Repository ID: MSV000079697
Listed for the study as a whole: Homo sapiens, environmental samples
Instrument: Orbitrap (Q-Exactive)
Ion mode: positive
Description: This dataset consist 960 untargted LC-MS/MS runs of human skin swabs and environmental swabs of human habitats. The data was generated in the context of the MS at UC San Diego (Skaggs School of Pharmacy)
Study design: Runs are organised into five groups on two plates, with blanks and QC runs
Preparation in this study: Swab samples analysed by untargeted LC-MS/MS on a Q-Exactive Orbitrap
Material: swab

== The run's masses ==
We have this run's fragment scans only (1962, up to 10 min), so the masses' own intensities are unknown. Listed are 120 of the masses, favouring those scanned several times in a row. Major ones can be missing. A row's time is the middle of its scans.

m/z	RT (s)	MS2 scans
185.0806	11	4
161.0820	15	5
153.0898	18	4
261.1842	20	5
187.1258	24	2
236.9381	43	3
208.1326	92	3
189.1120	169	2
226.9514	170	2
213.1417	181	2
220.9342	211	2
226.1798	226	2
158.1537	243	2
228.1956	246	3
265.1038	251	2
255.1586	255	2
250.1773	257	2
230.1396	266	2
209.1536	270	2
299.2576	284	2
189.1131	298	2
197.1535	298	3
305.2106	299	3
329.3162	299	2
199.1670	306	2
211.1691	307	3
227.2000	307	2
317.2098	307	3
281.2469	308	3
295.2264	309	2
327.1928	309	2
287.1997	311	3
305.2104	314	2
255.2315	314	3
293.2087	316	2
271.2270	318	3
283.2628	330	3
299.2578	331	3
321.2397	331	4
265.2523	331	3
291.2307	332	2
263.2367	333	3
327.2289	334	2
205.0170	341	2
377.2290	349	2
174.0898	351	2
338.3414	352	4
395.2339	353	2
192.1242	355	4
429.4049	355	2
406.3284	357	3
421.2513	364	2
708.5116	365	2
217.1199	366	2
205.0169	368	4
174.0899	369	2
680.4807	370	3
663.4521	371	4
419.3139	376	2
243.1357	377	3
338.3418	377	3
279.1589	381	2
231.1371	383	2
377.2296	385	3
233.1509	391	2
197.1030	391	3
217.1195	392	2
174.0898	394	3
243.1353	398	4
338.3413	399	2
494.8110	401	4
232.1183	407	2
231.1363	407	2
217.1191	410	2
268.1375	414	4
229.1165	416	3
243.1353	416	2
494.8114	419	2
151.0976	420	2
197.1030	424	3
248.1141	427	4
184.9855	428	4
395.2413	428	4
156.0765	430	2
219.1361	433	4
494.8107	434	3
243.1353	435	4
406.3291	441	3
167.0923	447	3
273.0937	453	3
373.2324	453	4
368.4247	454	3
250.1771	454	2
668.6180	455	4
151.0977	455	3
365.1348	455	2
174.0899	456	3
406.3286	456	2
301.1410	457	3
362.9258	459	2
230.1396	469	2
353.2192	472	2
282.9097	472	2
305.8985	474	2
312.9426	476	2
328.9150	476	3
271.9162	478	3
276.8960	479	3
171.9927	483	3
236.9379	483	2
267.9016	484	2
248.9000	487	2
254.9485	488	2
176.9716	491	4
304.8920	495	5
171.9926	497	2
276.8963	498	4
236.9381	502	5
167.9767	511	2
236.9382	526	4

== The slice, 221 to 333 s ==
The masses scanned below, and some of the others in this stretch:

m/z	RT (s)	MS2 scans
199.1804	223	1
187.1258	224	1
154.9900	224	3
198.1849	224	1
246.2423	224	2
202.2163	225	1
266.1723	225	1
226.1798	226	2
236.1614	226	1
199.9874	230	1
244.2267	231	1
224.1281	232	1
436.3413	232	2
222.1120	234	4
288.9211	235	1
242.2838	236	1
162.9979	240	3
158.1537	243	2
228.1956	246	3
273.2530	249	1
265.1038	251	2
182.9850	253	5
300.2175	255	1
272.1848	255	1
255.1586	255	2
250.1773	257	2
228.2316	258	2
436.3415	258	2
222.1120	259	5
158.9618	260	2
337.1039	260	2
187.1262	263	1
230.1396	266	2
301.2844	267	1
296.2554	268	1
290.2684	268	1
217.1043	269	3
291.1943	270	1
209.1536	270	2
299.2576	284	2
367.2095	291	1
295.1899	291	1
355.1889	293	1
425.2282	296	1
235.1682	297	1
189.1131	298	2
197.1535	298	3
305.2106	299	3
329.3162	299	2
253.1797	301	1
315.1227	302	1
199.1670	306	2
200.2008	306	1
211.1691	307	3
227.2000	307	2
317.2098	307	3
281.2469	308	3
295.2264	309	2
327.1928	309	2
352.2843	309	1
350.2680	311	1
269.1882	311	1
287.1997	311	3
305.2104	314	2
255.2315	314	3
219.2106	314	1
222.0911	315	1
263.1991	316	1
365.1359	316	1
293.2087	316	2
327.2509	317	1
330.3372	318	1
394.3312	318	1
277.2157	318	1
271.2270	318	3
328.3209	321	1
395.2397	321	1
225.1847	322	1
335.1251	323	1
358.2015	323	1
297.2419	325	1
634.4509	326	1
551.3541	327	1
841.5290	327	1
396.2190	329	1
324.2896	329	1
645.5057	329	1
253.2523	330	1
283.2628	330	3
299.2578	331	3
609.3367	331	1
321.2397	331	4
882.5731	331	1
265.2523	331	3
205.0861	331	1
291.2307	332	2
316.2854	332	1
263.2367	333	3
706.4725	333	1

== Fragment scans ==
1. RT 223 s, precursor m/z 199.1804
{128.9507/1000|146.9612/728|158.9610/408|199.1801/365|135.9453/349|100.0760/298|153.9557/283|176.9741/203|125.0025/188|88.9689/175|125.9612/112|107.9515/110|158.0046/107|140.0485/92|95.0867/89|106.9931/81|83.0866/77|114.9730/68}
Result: Best ion formula, uncertain: C11H23N2O+. This ion alone may not settle the call. Some main peaks are unassigned, so the spectrum may be mixed.

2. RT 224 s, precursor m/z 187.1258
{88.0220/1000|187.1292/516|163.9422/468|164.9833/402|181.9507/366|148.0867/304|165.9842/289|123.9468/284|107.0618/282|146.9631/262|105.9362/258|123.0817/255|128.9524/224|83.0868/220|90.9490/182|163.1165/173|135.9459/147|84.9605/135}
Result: No confident formula. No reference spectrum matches.

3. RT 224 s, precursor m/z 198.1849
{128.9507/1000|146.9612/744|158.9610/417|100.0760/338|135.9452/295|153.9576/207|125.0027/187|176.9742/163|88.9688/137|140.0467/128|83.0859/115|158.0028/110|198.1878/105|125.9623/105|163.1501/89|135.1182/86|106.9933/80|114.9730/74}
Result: Ion formula C12H24NO+; adduct and structure open. This scan alone may not settle the call. Some main peaks are unassigned, so the spectrum may be mixed.

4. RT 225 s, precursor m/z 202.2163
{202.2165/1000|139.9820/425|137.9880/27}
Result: Best ion formula, uncertain: C12H28NO+. This scan alone may not settle the call.

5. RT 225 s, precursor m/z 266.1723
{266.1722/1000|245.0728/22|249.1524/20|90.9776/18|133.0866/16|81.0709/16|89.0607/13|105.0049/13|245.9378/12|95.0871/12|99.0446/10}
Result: Best ion formula, uncertain: C13H25NNaO3+. This ion alone may not settle the call.

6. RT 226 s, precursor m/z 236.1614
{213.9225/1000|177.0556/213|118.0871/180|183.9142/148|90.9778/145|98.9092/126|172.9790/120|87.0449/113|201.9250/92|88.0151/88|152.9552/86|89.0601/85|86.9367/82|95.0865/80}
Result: Reads as inorganic or metal-containing ion. Estimated probability 0.80.

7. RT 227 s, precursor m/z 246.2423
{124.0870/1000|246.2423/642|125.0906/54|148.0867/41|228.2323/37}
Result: Ion formula C14H32NO2+; adduct and structure open.

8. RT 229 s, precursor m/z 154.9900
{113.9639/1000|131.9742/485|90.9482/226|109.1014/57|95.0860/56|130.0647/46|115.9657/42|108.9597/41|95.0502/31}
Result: Reads as iron adduct ion (FeC4H7N2O+). Estimated probability 0.92.

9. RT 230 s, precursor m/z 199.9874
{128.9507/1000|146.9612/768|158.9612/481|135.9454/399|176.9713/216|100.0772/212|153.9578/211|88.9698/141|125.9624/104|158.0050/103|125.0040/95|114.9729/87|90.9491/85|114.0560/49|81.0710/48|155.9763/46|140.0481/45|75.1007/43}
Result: Reads as inorganic or metal-containing ion. Estimated probability 0.80.

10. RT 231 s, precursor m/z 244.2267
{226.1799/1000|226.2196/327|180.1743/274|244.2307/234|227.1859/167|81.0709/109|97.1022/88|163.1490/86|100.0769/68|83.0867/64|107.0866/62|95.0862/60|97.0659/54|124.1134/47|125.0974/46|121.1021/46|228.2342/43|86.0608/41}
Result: Ion formula C14H30NO2+; adduct and structure open.

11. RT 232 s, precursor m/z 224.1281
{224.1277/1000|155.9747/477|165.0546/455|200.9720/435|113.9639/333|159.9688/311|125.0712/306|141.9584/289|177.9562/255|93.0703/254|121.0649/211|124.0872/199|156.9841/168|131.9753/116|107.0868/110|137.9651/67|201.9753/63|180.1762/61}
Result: Best ion formula, uncertain: C12H18NO3+. This ion alone may not settle the call. Some main peaks are unassigned, so the spectrum may be mixed.

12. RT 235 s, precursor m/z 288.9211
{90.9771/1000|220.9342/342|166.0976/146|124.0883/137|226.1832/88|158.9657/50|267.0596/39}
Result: Reads as inorganic or metal-containing ion. Estimated probability 0.80.

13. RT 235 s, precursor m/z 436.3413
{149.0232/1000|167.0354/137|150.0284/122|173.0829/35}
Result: Ion formula C26H46NO4+; adduct and structure open. Estimated probability 0.92. Likely class: Benzene and substituted derivatives. This scan alone may not settle the call.
Assigned peaks:
- 149.0232: C8H5O3+
Chance of each structure for C26H42O4 [M+NH4]+:
- Dinonyl phthalate, CCCCCCCCCOC(=O)c1ccccc1C(=O)OCCCCCCCCC, p=12%
- 2-octadecoxycarbonylbenzoic acid, CCCCCCCCCCCCCCCCCCOC(=O)c1ccccc1C(=O)O, p=5%
- bis(2-ethylheptyl) benzene-1,2-dicarboxylate, CCCCCC(CC)COC(=O)c1ccccc1C(=O)OCC(CC)CCCCC, p=5%
- Octyl decyl phthalate, CCCCCCCCCCOC(=O)c1ccccc1C(=O)OCCCCCCCC, p=5%
- 2-(16-methylheptadecan-7-yloxycarbonyl)benzoic acid, CCCCCCC(CCCCCCCCC(C)C)OC(=O)c1ccccc1C(=O)O, p=3%
- other, p=70%

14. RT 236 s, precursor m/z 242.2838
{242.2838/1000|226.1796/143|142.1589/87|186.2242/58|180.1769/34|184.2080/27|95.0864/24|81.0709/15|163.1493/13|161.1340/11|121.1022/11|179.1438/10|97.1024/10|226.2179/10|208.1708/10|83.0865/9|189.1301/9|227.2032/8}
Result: Ion formula C16H36N+; adduct and structure open.

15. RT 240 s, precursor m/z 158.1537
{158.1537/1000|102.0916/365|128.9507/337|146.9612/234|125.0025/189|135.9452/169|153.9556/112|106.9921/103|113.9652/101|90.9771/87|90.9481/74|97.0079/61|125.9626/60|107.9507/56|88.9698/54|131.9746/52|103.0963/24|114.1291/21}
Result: Best ion formula, uncertain: C9H20NO+.

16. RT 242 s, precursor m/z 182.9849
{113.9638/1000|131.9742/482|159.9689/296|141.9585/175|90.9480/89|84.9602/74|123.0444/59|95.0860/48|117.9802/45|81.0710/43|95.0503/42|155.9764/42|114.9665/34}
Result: Reads as inorganic or metal-containing ion. Estimated probability 0.80.

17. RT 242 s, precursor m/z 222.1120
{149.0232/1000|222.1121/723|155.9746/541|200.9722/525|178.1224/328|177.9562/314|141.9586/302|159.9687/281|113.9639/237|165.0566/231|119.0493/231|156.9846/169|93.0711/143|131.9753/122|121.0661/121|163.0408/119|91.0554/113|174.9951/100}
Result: Ion formula C12H16NO3+; adduct and structure open. This scan alone may not settle the call.

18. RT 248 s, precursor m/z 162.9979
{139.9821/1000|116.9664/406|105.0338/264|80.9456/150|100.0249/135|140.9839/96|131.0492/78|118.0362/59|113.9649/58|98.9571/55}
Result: Reads as inorganic or metal-containing ion. Estimated probability 0.80.

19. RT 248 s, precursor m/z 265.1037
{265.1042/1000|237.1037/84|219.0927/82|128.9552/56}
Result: Best ion formula, uncertain: C12H18NaO5+. This scan alone may not settle the call.

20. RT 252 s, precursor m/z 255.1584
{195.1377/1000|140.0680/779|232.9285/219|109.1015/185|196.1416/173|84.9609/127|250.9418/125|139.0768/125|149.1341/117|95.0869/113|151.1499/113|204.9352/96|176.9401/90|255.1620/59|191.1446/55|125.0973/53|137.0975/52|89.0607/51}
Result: Ion C14H23O4+, likely [M+H]+ of C14H22O4; structure open. Some main peaks are unassigned, so the spectrum may be mixed.

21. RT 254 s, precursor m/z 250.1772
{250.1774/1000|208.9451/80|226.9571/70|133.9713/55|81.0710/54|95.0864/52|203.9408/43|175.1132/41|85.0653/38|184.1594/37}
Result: Ion formula C13H25NNaO2+; adduct and structure open. This ion alone may not settle the call.

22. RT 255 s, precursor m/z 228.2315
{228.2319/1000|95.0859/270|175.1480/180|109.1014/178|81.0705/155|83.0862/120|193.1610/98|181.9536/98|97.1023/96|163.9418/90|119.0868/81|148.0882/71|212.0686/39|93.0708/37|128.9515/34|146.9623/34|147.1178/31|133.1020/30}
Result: Best ion formula, uncertain: C14H30NO+.

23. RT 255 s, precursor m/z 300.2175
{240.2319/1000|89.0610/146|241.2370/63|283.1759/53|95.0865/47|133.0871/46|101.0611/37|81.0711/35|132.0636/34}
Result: Best ion formula, uncertain: C16H30NO4+. This scan alone may not settle the call. Estimated probability 0.77.
Assigned peaks:
- 95.0865: C7H11+

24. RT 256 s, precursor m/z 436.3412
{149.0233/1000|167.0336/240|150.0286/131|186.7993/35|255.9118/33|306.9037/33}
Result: Ion C26H46NO4+, likely [M+NH4]+ of C26H42O4; structure open. Estimated probability 0.84. Likely class: Benzene and substituted derivatives.
Assigned peaks:
- 149.0233: C8H5O3+
- 167.0336: C8H7O4+
Chance of each structure for C26H42O4 [M+NH4]+:
- Dinonyl phthalate, CCCCCCCCCOC(=O)c1ccccc1C(=O)OCCCCCCCCC, p=10%
- dinonan-2-yl benzene-1,3-dicarboxylate, CCCCCCCC(C)OC(=O)c1cccc(C(=O)OC(C)CCCCCCC)c1, p=3%
- Di(2,6-dimethyl-4-heptyl) phthalate, CC(C)CC(CC(C)C)OC(=O)c1ccccc1C(=O)OC(CC(C)C)CC(C)C, p=3%
- other, p=84%

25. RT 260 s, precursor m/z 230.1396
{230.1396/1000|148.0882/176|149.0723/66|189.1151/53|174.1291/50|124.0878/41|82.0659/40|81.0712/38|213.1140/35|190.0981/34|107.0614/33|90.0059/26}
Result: Ion formula C12H16N5+; adduct and structure open. This scan alone may not settle the call.

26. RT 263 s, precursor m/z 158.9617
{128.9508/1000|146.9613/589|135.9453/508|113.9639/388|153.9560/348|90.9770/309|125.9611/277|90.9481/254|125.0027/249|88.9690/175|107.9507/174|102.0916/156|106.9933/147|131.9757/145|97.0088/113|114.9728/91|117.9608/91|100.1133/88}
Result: Reads as salt cluster ion. Estimated probability 0.80.

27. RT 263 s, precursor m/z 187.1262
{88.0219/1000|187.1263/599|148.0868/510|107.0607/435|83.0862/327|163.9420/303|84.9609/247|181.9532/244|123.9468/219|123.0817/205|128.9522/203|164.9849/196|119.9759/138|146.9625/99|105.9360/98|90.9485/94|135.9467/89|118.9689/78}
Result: Best ion formula, uncertain: C9H19N2S+. Some main peaks are unassigned, so the spectrum may be mixed.

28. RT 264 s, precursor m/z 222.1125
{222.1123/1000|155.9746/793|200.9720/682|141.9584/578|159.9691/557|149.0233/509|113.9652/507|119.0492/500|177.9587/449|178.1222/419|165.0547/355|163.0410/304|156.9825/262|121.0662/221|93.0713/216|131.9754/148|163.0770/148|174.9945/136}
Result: Best ion formula, uncertain: C12H16NO3+. This scan alone may not settle the call. Some main peaks are unassigned, so the spectrum may be mixed.

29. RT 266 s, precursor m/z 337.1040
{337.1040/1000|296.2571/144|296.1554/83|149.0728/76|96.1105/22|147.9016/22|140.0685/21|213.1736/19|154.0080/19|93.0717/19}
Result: Ion formula C18H18NaO5+; adduct and structure open. This ion alone may not settle the call.

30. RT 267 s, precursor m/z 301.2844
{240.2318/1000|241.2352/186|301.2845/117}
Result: [M+H]+ of C17H36N2O2; probably lauramidopropyl dimethylamine oxide, CCCCCCCCCCCC(=O)NCCC[N+](C)(C)[O-] or a near isomer. Estimated probability 0.76. Likely class: Fatty Acyls.
Assigned peaks:
- 240.2318: C15H30NO+ (loss of C2H7NO)
- 301.2845: C17H37N2O2+ precursor

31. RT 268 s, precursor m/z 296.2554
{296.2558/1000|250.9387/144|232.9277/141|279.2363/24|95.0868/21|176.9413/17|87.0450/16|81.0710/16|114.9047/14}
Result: Best ion formula, uncertain: C16H35NNaO2+. This ion alone may not settle the call.

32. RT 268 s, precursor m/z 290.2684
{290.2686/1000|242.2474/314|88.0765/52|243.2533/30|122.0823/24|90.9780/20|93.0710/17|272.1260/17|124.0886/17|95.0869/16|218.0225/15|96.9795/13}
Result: Best ion formula, uncertain: C16H36NO3+. This scan alone may not settle the call. Estimated probability 0.82.
Assigned peaks:
- 88.0765: C4H10NO+
- 122.0823: C4H12NO3+
- 242.2474: C15H32NO+ (loss of CH4O2)
- 290.2686: C16H36NO3+ precursor

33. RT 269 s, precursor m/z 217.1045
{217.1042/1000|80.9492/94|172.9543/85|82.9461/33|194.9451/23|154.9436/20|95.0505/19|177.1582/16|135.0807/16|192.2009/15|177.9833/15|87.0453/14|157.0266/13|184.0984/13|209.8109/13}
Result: Reads as inorganic or metal-containing ion. Estimated probability 0.80.

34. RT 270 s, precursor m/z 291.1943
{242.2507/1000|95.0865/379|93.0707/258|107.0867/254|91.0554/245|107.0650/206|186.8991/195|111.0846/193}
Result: Ion formula C18H27O3+; adduct and structure open. This scan alone may not settle the call.

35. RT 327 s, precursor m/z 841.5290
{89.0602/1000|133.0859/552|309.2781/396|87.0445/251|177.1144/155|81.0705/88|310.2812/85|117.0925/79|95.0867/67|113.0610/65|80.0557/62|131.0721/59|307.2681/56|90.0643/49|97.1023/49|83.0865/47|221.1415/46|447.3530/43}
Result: Ion C40H82KO15+, likely [M+K]+ of C40H82O15; structure open. Estimated probability 0.78. Likely class: Organooxygen compounds. This ion alone may not settle the call.
Assigned peaks:
- 81.0705: C6H9+
- 83.0865: C6H11+
- 87.0445: C4H7O2+
- 89.0602: C4H9O2+
- 97.1023: C7H13+
- 133.0859: C6H13O3+
- 309.2781: C20H37O2+

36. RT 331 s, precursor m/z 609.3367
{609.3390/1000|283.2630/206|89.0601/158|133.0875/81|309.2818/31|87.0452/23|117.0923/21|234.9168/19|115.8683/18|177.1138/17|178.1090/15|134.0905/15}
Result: [M+Na]+ of C34H50O8; best candidate, uncertain: Cc1cc(CCC(=O)OCCOCCOCCOC(=O)CCc2cc(C)c(O)c(C(C)(C)C)c2)cc(C(C)(C)C)c1O. This ion alone may not settle the call. Estimated probability 0.55.
Assigned peaks:
- 283.2630: C18H35O2+
- 609.3390: C34H50NaO8+ precursor

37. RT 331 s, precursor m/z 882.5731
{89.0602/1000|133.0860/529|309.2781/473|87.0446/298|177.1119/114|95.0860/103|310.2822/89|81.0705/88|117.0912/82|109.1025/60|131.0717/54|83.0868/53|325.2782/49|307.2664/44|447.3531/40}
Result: Small ions: 133.0860 C6H13O3+, 117.0912 C6H13O2+, 95.0860 C7H11+, 89.0602 C4H9O2+, 87.0446 C4H7O2+, 81.0705 C6H9+. Possible markers: 133.0860 (polyethylene glycol unit), 89.0602 (polyethylene glycol unit). No confident formula. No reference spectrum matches.

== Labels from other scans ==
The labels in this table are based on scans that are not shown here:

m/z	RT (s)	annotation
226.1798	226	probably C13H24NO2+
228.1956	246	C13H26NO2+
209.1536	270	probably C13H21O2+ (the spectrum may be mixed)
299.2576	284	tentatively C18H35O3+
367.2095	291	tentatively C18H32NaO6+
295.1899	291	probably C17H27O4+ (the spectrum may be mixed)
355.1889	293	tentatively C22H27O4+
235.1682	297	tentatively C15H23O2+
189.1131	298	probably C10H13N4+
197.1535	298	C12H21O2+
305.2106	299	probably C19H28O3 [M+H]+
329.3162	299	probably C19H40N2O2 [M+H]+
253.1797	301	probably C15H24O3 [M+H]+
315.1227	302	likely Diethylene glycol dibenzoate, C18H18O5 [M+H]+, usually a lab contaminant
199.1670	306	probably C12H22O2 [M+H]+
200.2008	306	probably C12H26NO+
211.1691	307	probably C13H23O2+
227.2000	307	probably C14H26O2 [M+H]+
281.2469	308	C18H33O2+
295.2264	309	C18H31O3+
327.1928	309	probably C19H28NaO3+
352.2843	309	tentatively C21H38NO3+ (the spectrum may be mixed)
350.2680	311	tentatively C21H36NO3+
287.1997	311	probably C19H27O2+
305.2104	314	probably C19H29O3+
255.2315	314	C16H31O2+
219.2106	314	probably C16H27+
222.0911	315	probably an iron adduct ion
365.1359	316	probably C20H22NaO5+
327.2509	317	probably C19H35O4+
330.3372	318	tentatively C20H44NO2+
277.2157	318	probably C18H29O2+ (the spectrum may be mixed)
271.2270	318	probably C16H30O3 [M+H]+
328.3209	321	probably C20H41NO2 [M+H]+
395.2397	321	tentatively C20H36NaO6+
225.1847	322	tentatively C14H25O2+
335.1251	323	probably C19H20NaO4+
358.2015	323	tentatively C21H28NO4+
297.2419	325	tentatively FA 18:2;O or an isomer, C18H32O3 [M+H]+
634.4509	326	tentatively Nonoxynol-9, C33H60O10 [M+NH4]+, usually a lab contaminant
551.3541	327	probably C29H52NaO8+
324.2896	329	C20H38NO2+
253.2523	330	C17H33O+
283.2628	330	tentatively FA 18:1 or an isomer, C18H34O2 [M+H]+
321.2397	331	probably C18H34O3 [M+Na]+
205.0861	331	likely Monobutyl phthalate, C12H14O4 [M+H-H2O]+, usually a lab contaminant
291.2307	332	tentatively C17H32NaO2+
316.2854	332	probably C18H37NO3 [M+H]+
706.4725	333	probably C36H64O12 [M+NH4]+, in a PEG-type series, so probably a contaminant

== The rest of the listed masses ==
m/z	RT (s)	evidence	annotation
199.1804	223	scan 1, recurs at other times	tentatively C11H23N2O+ (the spectrum may be mixed) (perhaps background, or a peak's tail)
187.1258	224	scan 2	not assigned
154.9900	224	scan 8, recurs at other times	probably an iron adduct ion (perhaps background, or a peak's tail)
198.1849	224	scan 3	probably C12H24NO+ (the spectrum may be mixed)
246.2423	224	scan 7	probably C14H32NO2+
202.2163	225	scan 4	tentatively C12H28NO+
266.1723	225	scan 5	tentatively C13H25NNaO3+
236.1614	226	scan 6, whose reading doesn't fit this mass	not assigned
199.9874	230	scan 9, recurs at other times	probably an inorganic or metal-containing ion (perhaps background, or a peak's tail)
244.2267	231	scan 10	probably C14H30NO2+
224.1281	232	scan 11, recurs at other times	tentatively C12H18NO3+ (the spectrum may be mixed) (perhaps background, or a peak's tail)
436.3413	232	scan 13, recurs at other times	probably C26H46NO4+ (perhaps background, or a peak's tail)
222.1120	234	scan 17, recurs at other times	probably C12H16NO3+ (perhaps background, or a peak's tail)
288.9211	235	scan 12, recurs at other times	probably an inorganic or metal-containing ion (perhaps background, or a peak's tail)
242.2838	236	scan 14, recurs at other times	probably C16H36N+ (perhaps background, or a peak's tail)
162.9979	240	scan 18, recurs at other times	probably an inorganic or metal-containing ion (perhaps background, or a peak's tail)
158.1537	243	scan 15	tentatively C9H20NO+
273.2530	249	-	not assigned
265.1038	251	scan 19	tentatively C12H18NaO5+
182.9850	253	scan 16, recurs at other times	probably an inorganic or metal-containing ion (perhaps background, or a peak's tail)
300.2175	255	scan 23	tentatively C16H30NO4+
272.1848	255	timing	probably [M+NH4]+ of the molecule that gives 255.1586 (C14H22O4)
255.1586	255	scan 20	probably C14H22O4 [M+H]+ (the spectrum may be mixed)
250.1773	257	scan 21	probably C13H25NNaO2+
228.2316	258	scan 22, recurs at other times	tentatively C14H30NO+ (perhaps background, or a peak's tail)
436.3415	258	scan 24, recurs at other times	probably C26H42O4 [M+NH4]+ (perhaps background, or a peak's tail)
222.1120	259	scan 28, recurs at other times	tentatively C12H16NO3+ (the spectrum may be mixed) (perhaps background, or a peak's tail)
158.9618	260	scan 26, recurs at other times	probably a salt cluster ion (perhaps background, or a peak's tail)
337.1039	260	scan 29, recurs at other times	probably C18H18NaO5+ (perhaps background, or a peak's tail)
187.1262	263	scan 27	tentatively C9H19N2S+ (the spectrum may be mixed)
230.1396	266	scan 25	probably C12H16N5+
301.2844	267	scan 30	likely lauramidopropyl dimethylamine oxide or an isomer, C17H36N2O2 [M+H]+, usually a lab contaminant
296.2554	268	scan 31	tentatively C16H35NNaO2+
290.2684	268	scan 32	tentatively C16H36NO3+
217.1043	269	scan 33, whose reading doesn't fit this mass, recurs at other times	not assigned (perhaps background, or a peak's tail)
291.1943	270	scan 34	probably C18H27O3+
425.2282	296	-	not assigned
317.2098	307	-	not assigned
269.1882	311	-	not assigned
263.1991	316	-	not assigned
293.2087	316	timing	probably [M+Na]+ of the molecule that gives 271.2270 (C16H30O3)
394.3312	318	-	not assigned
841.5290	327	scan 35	probably C40H82O15 [M+K]+
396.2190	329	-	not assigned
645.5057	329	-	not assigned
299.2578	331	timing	probably [M+H-NH3]+ of the molecule that gives 316.2854 (C18H37NO3)
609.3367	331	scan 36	tentatively Cc1cc(CCC(=O)OCCOCCOCCOC(=O)CCc2cc(C)c(O)c(C(C)(C)C)c2)cc(C(C)(C)C)c1O, C34H50O8 [M+Na]+, usually a lab contaminant
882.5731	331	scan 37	not assigned
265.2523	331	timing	probably [M+H-H2O]+ of the molecule that gives 283.2628 (tentatively FA 18:1 or an isomer)
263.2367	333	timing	probably [M+H-2H2O]+ of the molecule that gives 321.2397 (C18H34O3)

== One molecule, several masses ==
- At 255 s, 2 masses probably come from one molecule, C14H22O4: 255.1586 [M+H]+ and 272.1848 [M+NH4]+.
- At 318 s, 2 masses probably come from one molecule, C16H30O3: 271.2270 [M+H]+ and 293.2087 [M+Na]+.
- At 330 s, 2 masses probably come from one molecule, tentatively FA 18:1 or an isomer (C18H34O2): 283.2628 [M+H]+ and 265.2523 [M+H-H2O]+.
- At 331 s, 2 masses probably come from one molecule, C18H34O3: 321.2397 [M+Na]+ and 263.2367 [M+H-2H2O]+.
- At 332 s, 2 masses probably come from one molecule, C18H37NO3: 316.2854 [M+H]+ and 299.2578 [M+H-NH3]+.